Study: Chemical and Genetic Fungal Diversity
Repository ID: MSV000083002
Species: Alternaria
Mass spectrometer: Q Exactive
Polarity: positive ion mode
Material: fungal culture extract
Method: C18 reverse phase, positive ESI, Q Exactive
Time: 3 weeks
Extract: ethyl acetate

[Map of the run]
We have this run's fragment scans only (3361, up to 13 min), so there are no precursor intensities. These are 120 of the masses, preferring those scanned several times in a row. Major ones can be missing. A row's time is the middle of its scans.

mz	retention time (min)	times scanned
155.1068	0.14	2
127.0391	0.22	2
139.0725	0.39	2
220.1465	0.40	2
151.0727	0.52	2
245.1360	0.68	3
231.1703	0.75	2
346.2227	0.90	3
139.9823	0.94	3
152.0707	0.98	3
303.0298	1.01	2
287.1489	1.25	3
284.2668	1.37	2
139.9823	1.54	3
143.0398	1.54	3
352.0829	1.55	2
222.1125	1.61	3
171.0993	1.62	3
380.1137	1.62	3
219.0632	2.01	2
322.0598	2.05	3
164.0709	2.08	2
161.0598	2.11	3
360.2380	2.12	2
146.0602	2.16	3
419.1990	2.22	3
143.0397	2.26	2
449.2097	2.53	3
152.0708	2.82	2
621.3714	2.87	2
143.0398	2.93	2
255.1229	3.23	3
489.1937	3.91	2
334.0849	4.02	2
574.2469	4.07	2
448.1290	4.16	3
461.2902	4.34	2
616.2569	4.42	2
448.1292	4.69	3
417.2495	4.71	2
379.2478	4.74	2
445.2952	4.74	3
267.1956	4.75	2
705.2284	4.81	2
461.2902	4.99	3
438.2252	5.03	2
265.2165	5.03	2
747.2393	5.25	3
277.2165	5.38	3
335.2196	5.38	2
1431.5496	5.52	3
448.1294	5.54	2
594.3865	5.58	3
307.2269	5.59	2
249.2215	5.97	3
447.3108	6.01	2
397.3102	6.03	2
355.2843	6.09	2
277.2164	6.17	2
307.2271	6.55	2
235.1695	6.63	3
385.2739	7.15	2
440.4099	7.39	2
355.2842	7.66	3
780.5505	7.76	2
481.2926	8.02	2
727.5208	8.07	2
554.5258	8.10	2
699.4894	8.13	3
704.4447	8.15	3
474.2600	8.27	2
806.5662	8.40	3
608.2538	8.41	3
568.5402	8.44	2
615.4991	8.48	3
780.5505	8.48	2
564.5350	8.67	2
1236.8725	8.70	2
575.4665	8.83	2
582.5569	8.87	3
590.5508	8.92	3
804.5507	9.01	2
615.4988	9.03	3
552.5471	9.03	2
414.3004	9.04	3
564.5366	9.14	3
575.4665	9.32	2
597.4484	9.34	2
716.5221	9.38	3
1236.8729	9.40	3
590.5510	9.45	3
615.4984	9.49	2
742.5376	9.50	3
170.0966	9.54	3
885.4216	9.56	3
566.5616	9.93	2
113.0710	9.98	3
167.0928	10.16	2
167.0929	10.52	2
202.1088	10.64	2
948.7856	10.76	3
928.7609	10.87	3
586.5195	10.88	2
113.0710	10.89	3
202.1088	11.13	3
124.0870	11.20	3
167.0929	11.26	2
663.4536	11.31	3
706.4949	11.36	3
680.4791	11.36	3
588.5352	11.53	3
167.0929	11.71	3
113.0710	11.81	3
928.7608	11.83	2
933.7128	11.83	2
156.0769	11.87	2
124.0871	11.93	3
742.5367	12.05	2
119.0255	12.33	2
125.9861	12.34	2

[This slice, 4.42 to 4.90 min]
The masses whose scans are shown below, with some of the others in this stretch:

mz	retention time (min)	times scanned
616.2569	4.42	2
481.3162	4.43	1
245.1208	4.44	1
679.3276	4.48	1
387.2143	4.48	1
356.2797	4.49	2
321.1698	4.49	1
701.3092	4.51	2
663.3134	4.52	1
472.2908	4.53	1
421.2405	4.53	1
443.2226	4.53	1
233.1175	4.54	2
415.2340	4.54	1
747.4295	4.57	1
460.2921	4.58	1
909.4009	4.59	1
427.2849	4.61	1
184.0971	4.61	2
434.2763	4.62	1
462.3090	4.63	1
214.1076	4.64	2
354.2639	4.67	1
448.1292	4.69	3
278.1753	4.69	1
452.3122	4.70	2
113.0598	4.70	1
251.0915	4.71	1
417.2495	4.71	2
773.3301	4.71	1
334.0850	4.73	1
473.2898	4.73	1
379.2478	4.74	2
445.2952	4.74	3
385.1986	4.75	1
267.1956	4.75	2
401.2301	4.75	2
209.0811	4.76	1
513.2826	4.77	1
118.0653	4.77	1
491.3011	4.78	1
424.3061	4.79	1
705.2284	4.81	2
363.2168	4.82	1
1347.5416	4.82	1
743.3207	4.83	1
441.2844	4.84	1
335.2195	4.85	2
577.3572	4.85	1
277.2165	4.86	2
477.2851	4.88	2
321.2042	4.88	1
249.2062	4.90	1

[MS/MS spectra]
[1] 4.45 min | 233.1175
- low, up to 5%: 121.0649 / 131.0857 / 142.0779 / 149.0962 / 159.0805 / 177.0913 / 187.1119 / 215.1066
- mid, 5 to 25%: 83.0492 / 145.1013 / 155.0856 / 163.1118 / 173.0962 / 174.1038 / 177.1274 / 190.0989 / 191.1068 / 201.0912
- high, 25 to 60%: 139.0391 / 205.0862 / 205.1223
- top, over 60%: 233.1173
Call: Ion formula C14H17O3+; adduct and structure open.
Assigned peaks: 233.1173 = C14H17O3+ (precursor) | 215.1066 = C14H15O2+ | 205.1223 = C13H17O2+ | 205.0862 = C12H13O3+ | 201.0912 = C13H13O2+ | 191.1068 = C12H15O2+ | 190.0989 = C12H14O2+• | 187.1119 = C13H15O+ | 177.1274 = C12H17O+ | 177.0913 = C11H13O2+ | 174.1038 = C12H14O+• | 173.0962 = C12H13O+ | 163.1118 = C11H15O+ | 159.0805 = C11H11O+ | 155.0856 = C12H11+ | 149.0962 = C10H13O+ | 145.1013 = C11H13+ | 139.0391 = C7H7O3+ | 131.0857 = C10H11+ | 121.0649 = C8H9O+ | 83.0492 = C5H7O+

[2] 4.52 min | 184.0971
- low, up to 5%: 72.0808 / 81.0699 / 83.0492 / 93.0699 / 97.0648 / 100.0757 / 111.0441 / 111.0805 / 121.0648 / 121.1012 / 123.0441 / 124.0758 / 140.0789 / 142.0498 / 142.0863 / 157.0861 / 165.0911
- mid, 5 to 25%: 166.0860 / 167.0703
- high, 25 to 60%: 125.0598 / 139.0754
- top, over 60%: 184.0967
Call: Likely formula C9H13NO3 ([M+H]+, ion C9H14NO3+).
Assigned peaks: 184.0967 = C9H14NO3+ (precursor) | 167.0703 = C9H11O3+ | 166.0860 = C9H12NO2+ | 157.0861 = C8H13O3+ | 142.0863 = C7H12NO2+ | 142.0498 = C6H8NO3+ | 139.0754 = C8H11O2+ | 125.0598 = C7H9O2+ | 124.0758 = C7H10NO+ | 123.0441 = C7H7O2+ | 121.0648 = C8H9O+ | 111.0805 = C7H11O+ | 111.0441 = C6H7O2+ | 100.0757 = C5H10NO+ | 97.0648 = C6H9O+ | 93.0699 = C7H9+ | 83.0492 = C5H7O+ | 81.0699 = C6H9+ | 72.0808 = C4H10N+
Chance of each structure for C9H13NO3 [M+H]+: 3-Aipta, CC(=O)C1=C(O)C(C(C)C)NC1=O (0.15) | not listed (0.85)

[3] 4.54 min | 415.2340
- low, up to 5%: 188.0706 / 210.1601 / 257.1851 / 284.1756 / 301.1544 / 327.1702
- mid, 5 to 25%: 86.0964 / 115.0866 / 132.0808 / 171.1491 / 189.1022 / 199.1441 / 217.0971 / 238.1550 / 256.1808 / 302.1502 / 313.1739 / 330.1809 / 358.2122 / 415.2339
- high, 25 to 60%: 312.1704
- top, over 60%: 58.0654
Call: [M+H]+, C22H30N4O4, CC(C)CC1NC(=O)C(C)N(C)C(=O)CNC(=O)C(=Cc2ccccc2)N(C)C1=O, Tentoxin [level 2] A positional isomer or stereoisomer could give the same spectrum.
Assigned peaks: 415.2339 = C22H31N4O4+ (precursor) | 358.2122 = C20H28N3O3+ | 330.1809 = C18H24N3O3+ | 327.1702 = C19H23N2O3+ | 312.1704 = C18H22N3O2+ | 302.1502 = C16H20N3O3+ | 301.1544 = C17H21N2O3+ | 284.1756 = C17H22N3O+ | 256.1808 = C16H22N3+ | 238.1550 = C12H20N3O2+ | 217.0971 = C12H13N2O2+ | 210.1601 = C11H20N3O+ | 199.1441 = C10H19N2O2+ | 189.1022 = C11H13N2O+ | 188.0706 = C11H10NO2+ | 171.1491 = C9H19N2O+ | 132.0808 = C9H10N+ | 115.0866 = C5H11N2O+ | 86.0964 = C5H12N+ | 58.0654 = C3H8N+

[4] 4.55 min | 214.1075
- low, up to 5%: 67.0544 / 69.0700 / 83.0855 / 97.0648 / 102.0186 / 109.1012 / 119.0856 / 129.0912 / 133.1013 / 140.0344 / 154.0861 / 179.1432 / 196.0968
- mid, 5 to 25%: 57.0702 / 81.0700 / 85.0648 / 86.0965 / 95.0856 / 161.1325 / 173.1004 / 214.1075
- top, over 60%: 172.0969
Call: Ion formula C10H16NO4+; adduct and structure open.
Assigned peaks: 214.1075 = C10H16NO4+ (precursor) | 172.0969 = C8H14NO3+ | 95.0856 = C7H11+ | 86.0965 = C5H12N+ | 85.0648 = C5H9O+ | 81.0700 = C6H9+ | 67.0544 = C5H7+ | 57.0702 = C4H9+

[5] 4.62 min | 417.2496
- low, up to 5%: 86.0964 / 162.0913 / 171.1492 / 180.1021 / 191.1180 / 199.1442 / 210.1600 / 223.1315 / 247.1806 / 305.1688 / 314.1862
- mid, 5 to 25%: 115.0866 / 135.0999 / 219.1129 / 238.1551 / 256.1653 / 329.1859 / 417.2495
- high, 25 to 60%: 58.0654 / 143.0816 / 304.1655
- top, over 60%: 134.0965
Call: Likely formula C22H32N4O4 ([M+H]+, ion C22H33N4O4+).
Assigned peaks: 417.2495 = C22H33N4O4+ (precursor) | 329.1859 = C19H25N2O3+ | 314.1862 = C18H24N3O2+ | 304.1655 = C16H22N3O3+ | 256.1653 = C12H22N3O3+ | 238.1551 = C12H20N3O2+ | 219.1129 = C12H15N2O2+ | 210.1600 = C11H20N3O+ | 171.1492 = C9H19N2O+ | 162.0913 = C10H12NO+ | 143.0816 = C6H11N2O2+ | 134.0965 = C9H12N+ | 115.0866 = C5H11N2O+ | 58.0654 = C3H8N+
Chance of each structure for C22H32N4O4 [M+H]+: CC(C)CC1N=C(O)C(C)N(C)C(=O)CN=C(O)C(Cc2ccccc2)N(C)C1=O (0.14) | CC(C)CC1NC(=O)C(Cc2ccccc2)N(C)C(=O)CNC(=O)C(C)N(C)C1=O (in silico) (0.03) | not listed (0.83)

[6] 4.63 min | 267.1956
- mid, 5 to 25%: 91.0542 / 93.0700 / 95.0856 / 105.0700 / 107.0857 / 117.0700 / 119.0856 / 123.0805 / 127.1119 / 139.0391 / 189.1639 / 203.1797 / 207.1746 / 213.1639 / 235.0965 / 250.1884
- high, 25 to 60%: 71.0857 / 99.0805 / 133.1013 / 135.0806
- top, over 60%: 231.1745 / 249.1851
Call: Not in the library, but it fragments like FA 18:2;O offset by -30.0470 = -C2H6. Ion C16H27O3+, neutral C16H26O3. The formula is firmer than the structure.
Assigned peaks: 249.1851 = C16H25O2+ | 231.1745 = C16H23O+ | 213.1639 = C16H21+ | 203.1797 = C15H23+ | 135.0806 = C9H11O+ | 133.1013 = C10H13+ | 127.1119 = C8H15O+ | 123.0805 = C8H11O+ | 119.0856 = C9H11+ | 117.0700 = C9H9+ | 107.0857 = C8H11+ | 105.0700 = C8H9+ | 99.0805 = C6H11O+ | 95.0856 = C7H11+ | 93.0700 = C7H9+ | 91.0542 = C7H7+

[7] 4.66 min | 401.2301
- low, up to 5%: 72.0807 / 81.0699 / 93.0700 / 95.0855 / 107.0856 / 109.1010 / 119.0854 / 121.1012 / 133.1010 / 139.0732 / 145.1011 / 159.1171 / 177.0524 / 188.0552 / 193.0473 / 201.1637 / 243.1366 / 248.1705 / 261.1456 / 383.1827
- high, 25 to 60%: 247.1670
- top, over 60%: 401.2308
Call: Likely formula C22H34O5 ([M+Na]+, ion C22H34NaO5+).
Assigned peaks: 401.2308 = C22H34NaO5+ (precursor) | 247.1670 = C14H24NaO2+ | 193.0473 = C8H10NaO4+ | 177.0524 = C8H10NaO3+ | 139.0732 = C6H12NaO2+

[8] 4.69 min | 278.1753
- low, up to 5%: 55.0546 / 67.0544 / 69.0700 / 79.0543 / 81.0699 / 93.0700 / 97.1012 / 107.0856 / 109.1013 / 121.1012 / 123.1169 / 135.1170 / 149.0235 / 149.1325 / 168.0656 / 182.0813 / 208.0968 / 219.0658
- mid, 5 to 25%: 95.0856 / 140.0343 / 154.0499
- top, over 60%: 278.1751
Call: Likely formula C16H23NO3 ([M+H]+, ion C16H24NO3+).
Assigned peaks: 278.1751 = C16H24NO3+ (precursor) | 208.0968 = C11H14NO3+ | 182.0813 = C9H12NO3+ | 168.0656 = C8H10NO3+ | 154.0499 = C7H8NO3+ | 149.1325 = C11H17+ | 149.0235 = C8H5O3+ | 140.0343 = C6H6NO3+ | 135.1170 = C10H15+ | 123.1169 = C9H15+ | 109.1013 = C8H13+ | 107.0856 = C8H11+ | 97.1012 = C7H13+ | 95.0856 = C7H11+ | 93.0700 = C7H9+ | 81.0699 = C6H9+ | 79.0543 = C6H7+ | 69.0700 = C5H9+ | 67.0544 = C5H7+ | 55.0546 = C4H7+
Chance of each structure for C16H23NO3 [M+H]+: Cordypyridone B, C=CC1(C)CC(C)CC(C)C1c1c(O)ccn(O)c1=O (0.18) | CC1CC(C)C2c3c(ccn(O)c3=O)OC(C)C2(C)C1 (0.08) | Asperpyridone A, COn1ccc2c(c1=O)C1C(C)CC(C)CC1C(C)O2 (0.04) | Hypocrellutin A, CC1CC(C)C2c3c(ccn(O)c3=O)OC(C)(C1)C2C (0.04) | Methyl pyridoxatin, C=CC1CC(C)CC(C)C1c1c(O)ccn(OC)c1=O (0.03) | not listed (0.63)

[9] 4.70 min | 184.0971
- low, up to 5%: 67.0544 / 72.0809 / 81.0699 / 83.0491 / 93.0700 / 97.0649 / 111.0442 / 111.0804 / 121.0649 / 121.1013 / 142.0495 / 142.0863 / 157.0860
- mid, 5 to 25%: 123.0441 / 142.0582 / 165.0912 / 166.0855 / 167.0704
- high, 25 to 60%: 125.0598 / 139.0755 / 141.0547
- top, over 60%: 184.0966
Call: Likely formula C9H13NO3 ([M+H]+, ion C9H14NO3+).
Assigned peaks: 184.0966 = C9H14NO3+ (precursor) | 167.0704 = C9H11O3+ | 166.0855 = C9H12NO2+ | 157.0860 = C8H13O3+ | 142.0863 = C7H12NO2+ | 142.0495 = C6H8NO3+ | 141.0547 = C7H9O3+ | 139.0755 = C8H11O2+ | 125.0598 = C7H9O2+ | 123.0441 = C7H7O2+ | 121.0649 = C8H9O+ | 111.0804 = C7H11O+ | 111.0442 = C6H7O2+ | 97.0649 = C6H9O+ | 93.0700 = C7H9+ | 83.0491 = C5H7O+ | 81.0699 = C6H9+ | 72.0809 = C4H10N+
Chance of each structure for C9H13NO3 [M+H]+: 3-Aipta, CC(=O)C1=C(O)C(C(C)C)NC1=O (0.19) | not listed (0.81)

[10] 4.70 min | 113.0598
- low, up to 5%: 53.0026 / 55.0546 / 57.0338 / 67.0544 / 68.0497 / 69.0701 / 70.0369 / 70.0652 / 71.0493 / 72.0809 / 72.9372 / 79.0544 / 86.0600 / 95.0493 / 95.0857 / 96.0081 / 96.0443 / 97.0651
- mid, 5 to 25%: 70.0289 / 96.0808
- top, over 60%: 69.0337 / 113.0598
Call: Ion formula C6H9O2+; adduct and structure open.
Assigned peaks: 113.0598 = C6H9O2+ (precursor) | 95.0493 = C6H7O+ | 69.0701 = C5H9+ | 69.0337 = C4H5O+ | 67.0544 = C5H7+
Chance of each structure for C6H10O3 [M+H-H2O]+: (Hydroxyethyl)methacrylate, C=C(C)C(=O)OCCO (0.39) | not listed (0.61)

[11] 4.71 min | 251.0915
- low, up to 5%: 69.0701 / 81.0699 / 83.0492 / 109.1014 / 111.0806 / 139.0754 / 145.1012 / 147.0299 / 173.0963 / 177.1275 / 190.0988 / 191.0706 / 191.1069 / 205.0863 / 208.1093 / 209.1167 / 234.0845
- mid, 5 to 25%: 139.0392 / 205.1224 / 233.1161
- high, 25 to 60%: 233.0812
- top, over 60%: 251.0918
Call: [M+H]+ of C13H14O5, probably Citrinin, CC1=C2C(=COC(C)C2C)C(=O)C(C(=O)O)=C1O.
Assigned peaks: 251.0918 = C13H15O5+ (precursor) | 233.0812 = C13H13O4+ | 205.0863 = C12H13O3+ | 191.0706 = C11H11O3+ | 173.0963 = C12H13O+ | 147.0299 = C5H7O5+ | 145.1012 = C11H13+ | 139.0754 = C8H11O2+ | 139.0392 = C7H7O3+ | 111.0806 = C7H11O+ | 83.0492 = C5H7O+
Chance of each structure for C13H14O5 [M+H]+: Citrinin, CC1=C2C(=COC(C)C2C)C(=O)C(C(=O)O)=C1O (0.78) | COc1cc(=O)oc(C=CC(C)=CC(=O)O)c1C (in silico) (0.03) | not listed (0.19)

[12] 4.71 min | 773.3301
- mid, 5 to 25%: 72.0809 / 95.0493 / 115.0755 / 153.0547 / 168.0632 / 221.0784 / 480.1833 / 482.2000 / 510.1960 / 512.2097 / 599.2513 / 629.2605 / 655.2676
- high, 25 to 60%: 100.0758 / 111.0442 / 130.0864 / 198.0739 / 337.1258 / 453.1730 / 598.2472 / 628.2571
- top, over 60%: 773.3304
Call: Fragments with one fitting formula: 153.0547 C8H9O3+, 130.0864 C6H12NO2+, 115.0755 C6H11O2+, 111.0442 C6H7O2+, 100.0758 C5H10NO+, 95.0493 C6H7O+, 72.0809 C4H10N+.

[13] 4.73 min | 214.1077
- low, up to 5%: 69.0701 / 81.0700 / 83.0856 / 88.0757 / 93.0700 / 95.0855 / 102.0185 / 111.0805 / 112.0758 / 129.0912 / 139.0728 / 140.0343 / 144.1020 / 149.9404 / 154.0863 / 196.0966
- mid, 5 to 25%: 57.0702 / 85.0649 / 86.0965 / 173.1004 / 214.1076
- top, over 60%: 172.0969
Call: Ion formula C10H16NO4+; adduct and structure open.
Assigned peaks: 214.1076 = C10H16NO4+ (precursor) | 172.0969 = C8H14NO3+ | 86.0965 = C5H12N+ | 85.0649 = C5H9O+ | 57.0702 = C4H9+

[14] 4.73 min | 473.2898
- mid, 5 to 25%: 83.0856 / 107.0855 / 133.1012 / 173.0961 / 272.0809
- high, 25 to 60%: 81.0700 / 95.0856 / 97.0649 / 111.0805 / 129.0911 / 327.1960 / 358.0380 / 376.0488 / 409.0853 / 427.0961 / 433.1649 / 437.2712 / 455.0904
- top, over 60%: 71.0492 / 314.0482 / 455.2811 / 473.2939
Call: Fragments with one fitting formula: 133.1012 C10H13+, 129.0911 C7H13O2+, 111.0805 C7H11O+, 107.0855 C8H11+, 97.0649 C6H9O+, 95.0856 C7H11+, 83.0856 C6H11+, 81.0700 C6H9+, 71.0492 C4H7O+.

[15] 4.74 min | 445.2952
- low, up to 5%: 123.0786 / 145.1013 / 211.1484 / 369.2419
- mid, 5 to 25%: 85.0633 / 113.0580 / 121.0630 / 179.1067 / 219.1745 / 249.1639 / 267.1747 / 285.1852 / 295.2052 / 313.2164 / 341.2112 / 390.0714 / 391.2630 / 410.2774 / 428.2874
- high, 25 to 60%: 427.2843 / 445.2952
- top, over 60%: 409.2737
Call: Ion formula C27H41O5+; adduct and structure open.
Assigned peaks: 445.2952 = C27H41O5+ (precursor) | 427.2843 = C27H39O4+ | 409.2737 = C27H37O3+ | 391.2630 = C27H35O2+ | 369.2419 = C24H33O3+ | 341.2112 = C22H29O3+ | 313.2164 = C21H29O2+ | 295.2052 = C21H27O+ | 285.1852 = C19H25O2+ | 267.1747 = C19H23O+ | 219.1745 = C15H23O+ | 211.1484 = C16H19+ | 179.1067 = C11H15O2+ | 145.1013 = C11H13+

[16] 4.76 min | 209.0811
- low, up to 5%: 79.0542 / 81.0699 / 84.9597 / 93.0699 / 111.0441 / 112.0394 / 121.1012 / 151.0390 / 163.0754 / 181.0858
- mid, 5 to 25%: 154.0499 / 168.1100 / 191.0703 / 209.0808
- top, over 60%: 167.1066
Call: Ion formula probably C11H13O4+. Some main peaks are unassigned, so the spectrum may be mixed.

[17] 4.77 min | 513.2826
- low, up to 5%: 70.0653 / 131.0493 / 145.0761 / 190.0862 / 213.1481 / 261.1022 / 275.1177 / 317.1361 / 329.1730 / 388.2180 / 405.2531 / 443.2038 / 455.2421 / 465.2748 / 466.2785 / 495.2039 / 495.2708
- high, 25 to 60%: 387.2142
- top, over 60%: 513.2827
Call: Likely formula C28H42O7 ([M+Na]+, ion C28H42NaO7+). A better scan would help confirm this.
Assigned peaks: 513.2827 = C28H42NaO7+ (precursor) | 495.2708 = C28H40NaO6+ | 387.2142 = C21H32NaO5+ | 317.1361 = C16H22NaO5+ | 213.1481 = C12H21O3+ | 131.0493 = C9H7O+

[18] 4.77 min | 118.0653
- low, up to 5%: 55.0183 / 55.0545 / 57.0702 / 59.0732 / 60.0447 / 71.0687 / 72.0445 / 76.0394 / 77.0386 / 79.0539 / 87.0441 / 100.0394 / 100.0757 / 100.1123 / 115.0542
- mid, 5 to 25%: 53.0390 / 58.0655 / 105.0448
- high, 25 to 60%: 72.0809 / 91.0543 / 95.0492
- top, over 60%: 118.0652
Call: Ion formula probably C8H8N+.

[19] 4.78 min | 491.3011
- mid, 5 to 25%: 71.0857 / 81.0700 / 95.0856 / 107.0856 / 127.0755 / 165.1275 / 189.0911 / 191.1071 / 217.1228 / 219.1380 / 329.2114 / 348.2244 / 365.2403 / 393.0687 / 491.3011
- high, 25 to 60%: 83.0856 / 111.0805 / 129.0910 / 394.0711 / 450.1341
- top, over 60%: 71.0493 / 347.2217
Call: Elutes with scan 17, and the two masses fit one molecule, C28H42O7, as [M+Na]+ there and [M+H]+ here. The ion is then C28H43O7+.
Assigned peaks: 491.3011 = C28H43O7+ (precursor) | 347.2217 = C21H31O4+ | 329.2114 = C21H29O3+ | 219.1380 = C14H19O2+ | 217.1228 = C14H17O2+ | 191.1071 = C12H15O2+ | 189.0911 = C12H13O2+ | 165.1275 = C11H17O+ | 129.0910 = C7H13O2+ | 127.0755 = C7H11O2+ | 111.0805 = C7H11O+ | 107.0856 = C8H11+ | 95.0856 = C7H11+ | 83.0856 = C6H11+ | 81.0700 = C6H9+ | 71.0857 = C5H11+ | 71.0493 = C4H7O+

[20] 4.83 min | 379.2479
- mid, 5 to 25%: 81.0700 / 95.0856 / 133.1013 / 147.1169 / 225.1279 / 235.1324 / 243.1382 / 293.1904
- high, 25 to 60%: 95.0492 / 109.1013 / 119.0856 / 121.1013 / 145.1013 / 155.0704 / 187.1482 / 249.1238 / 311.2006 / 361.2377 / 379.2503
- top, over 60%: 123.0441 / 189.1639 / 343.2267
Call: Elutes with scan 7, and together they fit one molecule, C22H34O5, as [M+Na]+ there and [M+H]+ here. So this ion is probably C22H35O5+.
Assigned peaks: 379.2503 = C22H35O5+ (precursor) | 361.2377 = C22H33O4+ | 343.2267 = C22H31O3+ | 311.2006 = C21H27O2+ | 293.1904 = C21H25O+ | 235.1324 = C14H19O3+ | 189.1639 = C14H21+ | 187.1482 = C14H19+ | 155.0704 = C8H11O3+ | 147.1169 = C11H15+ | 145.1013 = C11H13+ | 133.1013 = C10H13+ | 123.0441 = C7H7O2+ | 119.0856 = C9H11+ | 109.1013 = C8H13+ | 95.0856 = C7H11+ | 95.0492 = C6H7O+ | 81.0700 = C6H9+

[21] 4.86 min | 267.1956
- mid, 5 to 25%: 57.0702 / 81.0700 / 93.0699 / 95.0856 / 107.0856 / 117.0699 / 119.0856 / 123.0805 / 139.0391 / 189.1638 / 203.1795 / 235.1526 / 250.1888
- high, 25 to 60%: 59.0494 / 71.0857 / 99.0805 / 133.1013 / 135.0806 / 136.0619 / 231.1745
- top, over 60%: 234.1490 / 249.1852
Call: Likely formula C16H26O3 ([M+H]+, ion C16H27O3+).
Assigned peaks: 249.1852 = C16H25O2+ | 231.1745 = C16H23O+ | 203.1795 = C15H23+ | 189.1638 = C14H21+ | 139.0391 = C7H7O3+ | 135.0806 = C9H11O+ | 133.1013 = C10H13+ | 123.0805 = C8H11O+ | 119.0856 = C9H11+ | 117.0699 = C9H9+ | 107.0856 = C8H11+ | 99.0805 = C6H11O+ | 95.0856 = C7H11+ | 93.0699 = C7H9+ | 81.0700 = C6H9+ | 71.0857 = C5H11+ | 59.0494 = C3H7O+ | 57.0702 = C4H9+

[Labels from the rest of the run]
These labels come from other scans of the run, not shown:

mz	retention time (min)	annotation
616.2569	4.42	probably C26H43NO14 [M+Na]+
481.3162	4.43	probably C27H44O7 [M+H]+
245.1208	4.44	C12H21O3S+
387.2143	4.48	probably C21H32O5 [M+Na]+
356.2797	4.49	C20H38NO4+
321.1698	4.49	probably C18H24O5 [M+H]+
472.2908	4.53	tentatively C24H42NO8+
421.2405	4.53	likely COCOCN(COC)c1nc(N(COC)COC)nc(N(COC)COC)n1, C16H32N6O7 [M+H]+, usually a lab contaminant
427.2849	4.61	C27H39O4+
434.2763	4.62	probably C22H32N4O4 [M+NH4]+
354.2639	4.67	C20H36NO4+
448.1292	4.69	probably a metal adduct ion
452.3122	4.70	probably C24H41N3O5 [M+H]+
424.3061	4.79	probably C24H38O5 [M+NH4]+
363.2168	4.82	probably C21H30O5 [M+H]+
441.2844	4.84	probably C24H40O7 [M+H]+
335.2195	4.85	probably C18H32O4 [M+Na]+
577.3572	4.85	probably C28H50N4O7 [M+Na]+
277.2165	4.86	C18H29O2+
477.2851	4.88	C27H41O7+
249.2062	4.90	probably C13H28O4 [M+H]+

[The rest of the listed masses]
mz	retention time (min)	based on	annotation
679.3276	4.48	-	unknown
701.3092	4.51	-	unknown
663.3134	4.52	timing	probably [2M+Na]+ of the molecule that gives 321.1698 (C18H24O5)
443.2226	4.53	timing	probably [M+Na]+ of the molecule that gives 421.2405 (likely COCOCN(COC)c1nc(N(COC)COC)nc(N(COC)COC)n1), usually a lab contaminant
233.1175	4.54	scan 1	C14H17O3+
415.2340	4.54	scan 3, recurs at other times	putatively Tentoxin or an isomer, C22H30N4O4 [M+H]+ (perhaps background, or a peak's tail)
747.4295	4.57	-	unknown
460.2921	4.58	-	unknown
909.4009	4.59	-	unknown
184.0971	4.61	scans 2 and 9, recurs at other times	probably C9H13NO3 [M+H]+ (perhaps background, or a peak's tail)
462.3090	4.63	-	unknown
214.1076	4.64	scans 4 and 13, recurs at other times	C10H16NO4+ (perhaps background, or a peak's tail)
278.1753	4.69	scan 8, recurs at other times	probably C16H23NO3 [M+H]+ (perhaps background, or a peak's tail)
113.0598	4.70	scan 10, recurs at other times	C6H9O2+ (perhaps background, or a peak's tail)
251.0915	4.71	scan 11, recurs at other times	likely Citrinin, C13H14O5 [M+H]+ (perhaps background, or a peak's tail)
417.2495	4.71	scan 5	probably C22H32N4O4 [M+H]+
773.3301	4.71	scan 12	unknown
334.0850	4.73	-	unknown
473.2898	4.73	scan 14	unknown
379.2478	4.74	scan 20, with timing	probably [M+H]+ of the molecule that gives 401.2301 (C22H34O5)
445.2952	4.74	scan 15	C27H41O5+
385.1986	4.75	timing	probably [M+Na]+ of the molecule that gives 363.2168 (C21H30O5)
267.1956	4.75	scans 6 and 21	probably C16H26O3 [M+H]+
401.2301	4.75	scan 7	probably C22H34O5 [M+Na]+
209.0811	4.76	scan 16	tentatively C11H13O4+ (the spectrum may be mixed)
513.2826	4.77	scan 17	probably C28H42O7 [M+Na]+
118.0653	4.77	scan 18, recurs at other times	tentatively C8H8N+ (perhaps background, or a peak's tail)
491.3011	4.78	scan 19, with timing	probably [M+H]+ of the molecule that gives 513.2826 (C28H42O7)
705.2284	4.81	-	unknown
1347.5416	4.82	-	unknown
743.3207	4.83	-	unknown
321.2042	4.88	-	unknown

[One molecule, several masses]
- At 4.49 min, 2 masses probably come from one molecule, C18H24O5: 321.1698 [M+H]+ and 663.3134 [2M+Na]+.
- At 4.53 min, 2 masses probably come from one molecule, likely COCOCN(COC)c1nc(N(COC)COC)nc(N(COC)COC)n1 (C16H32N6O7), usually a lab contaminant: 421.2405 [M+H]+ and 443.2226 [M+Na]+.
- At 4.75 min, 2 masses probably come from one molecule, C22H34O5: 401.2301 [M+Na]+ and 379.2478 [M+H]+.
- At 4.77 min, 2 masses probably come from one molecule, C28H42O7: 513.2826 [M+Na]+ and 491.3011 [M+H]+.
- At 4.82 min, 2 masses probably come from one molecule, C21H30O5: 363.2168 [M+H]+ and 385.1986 [M+Na]+.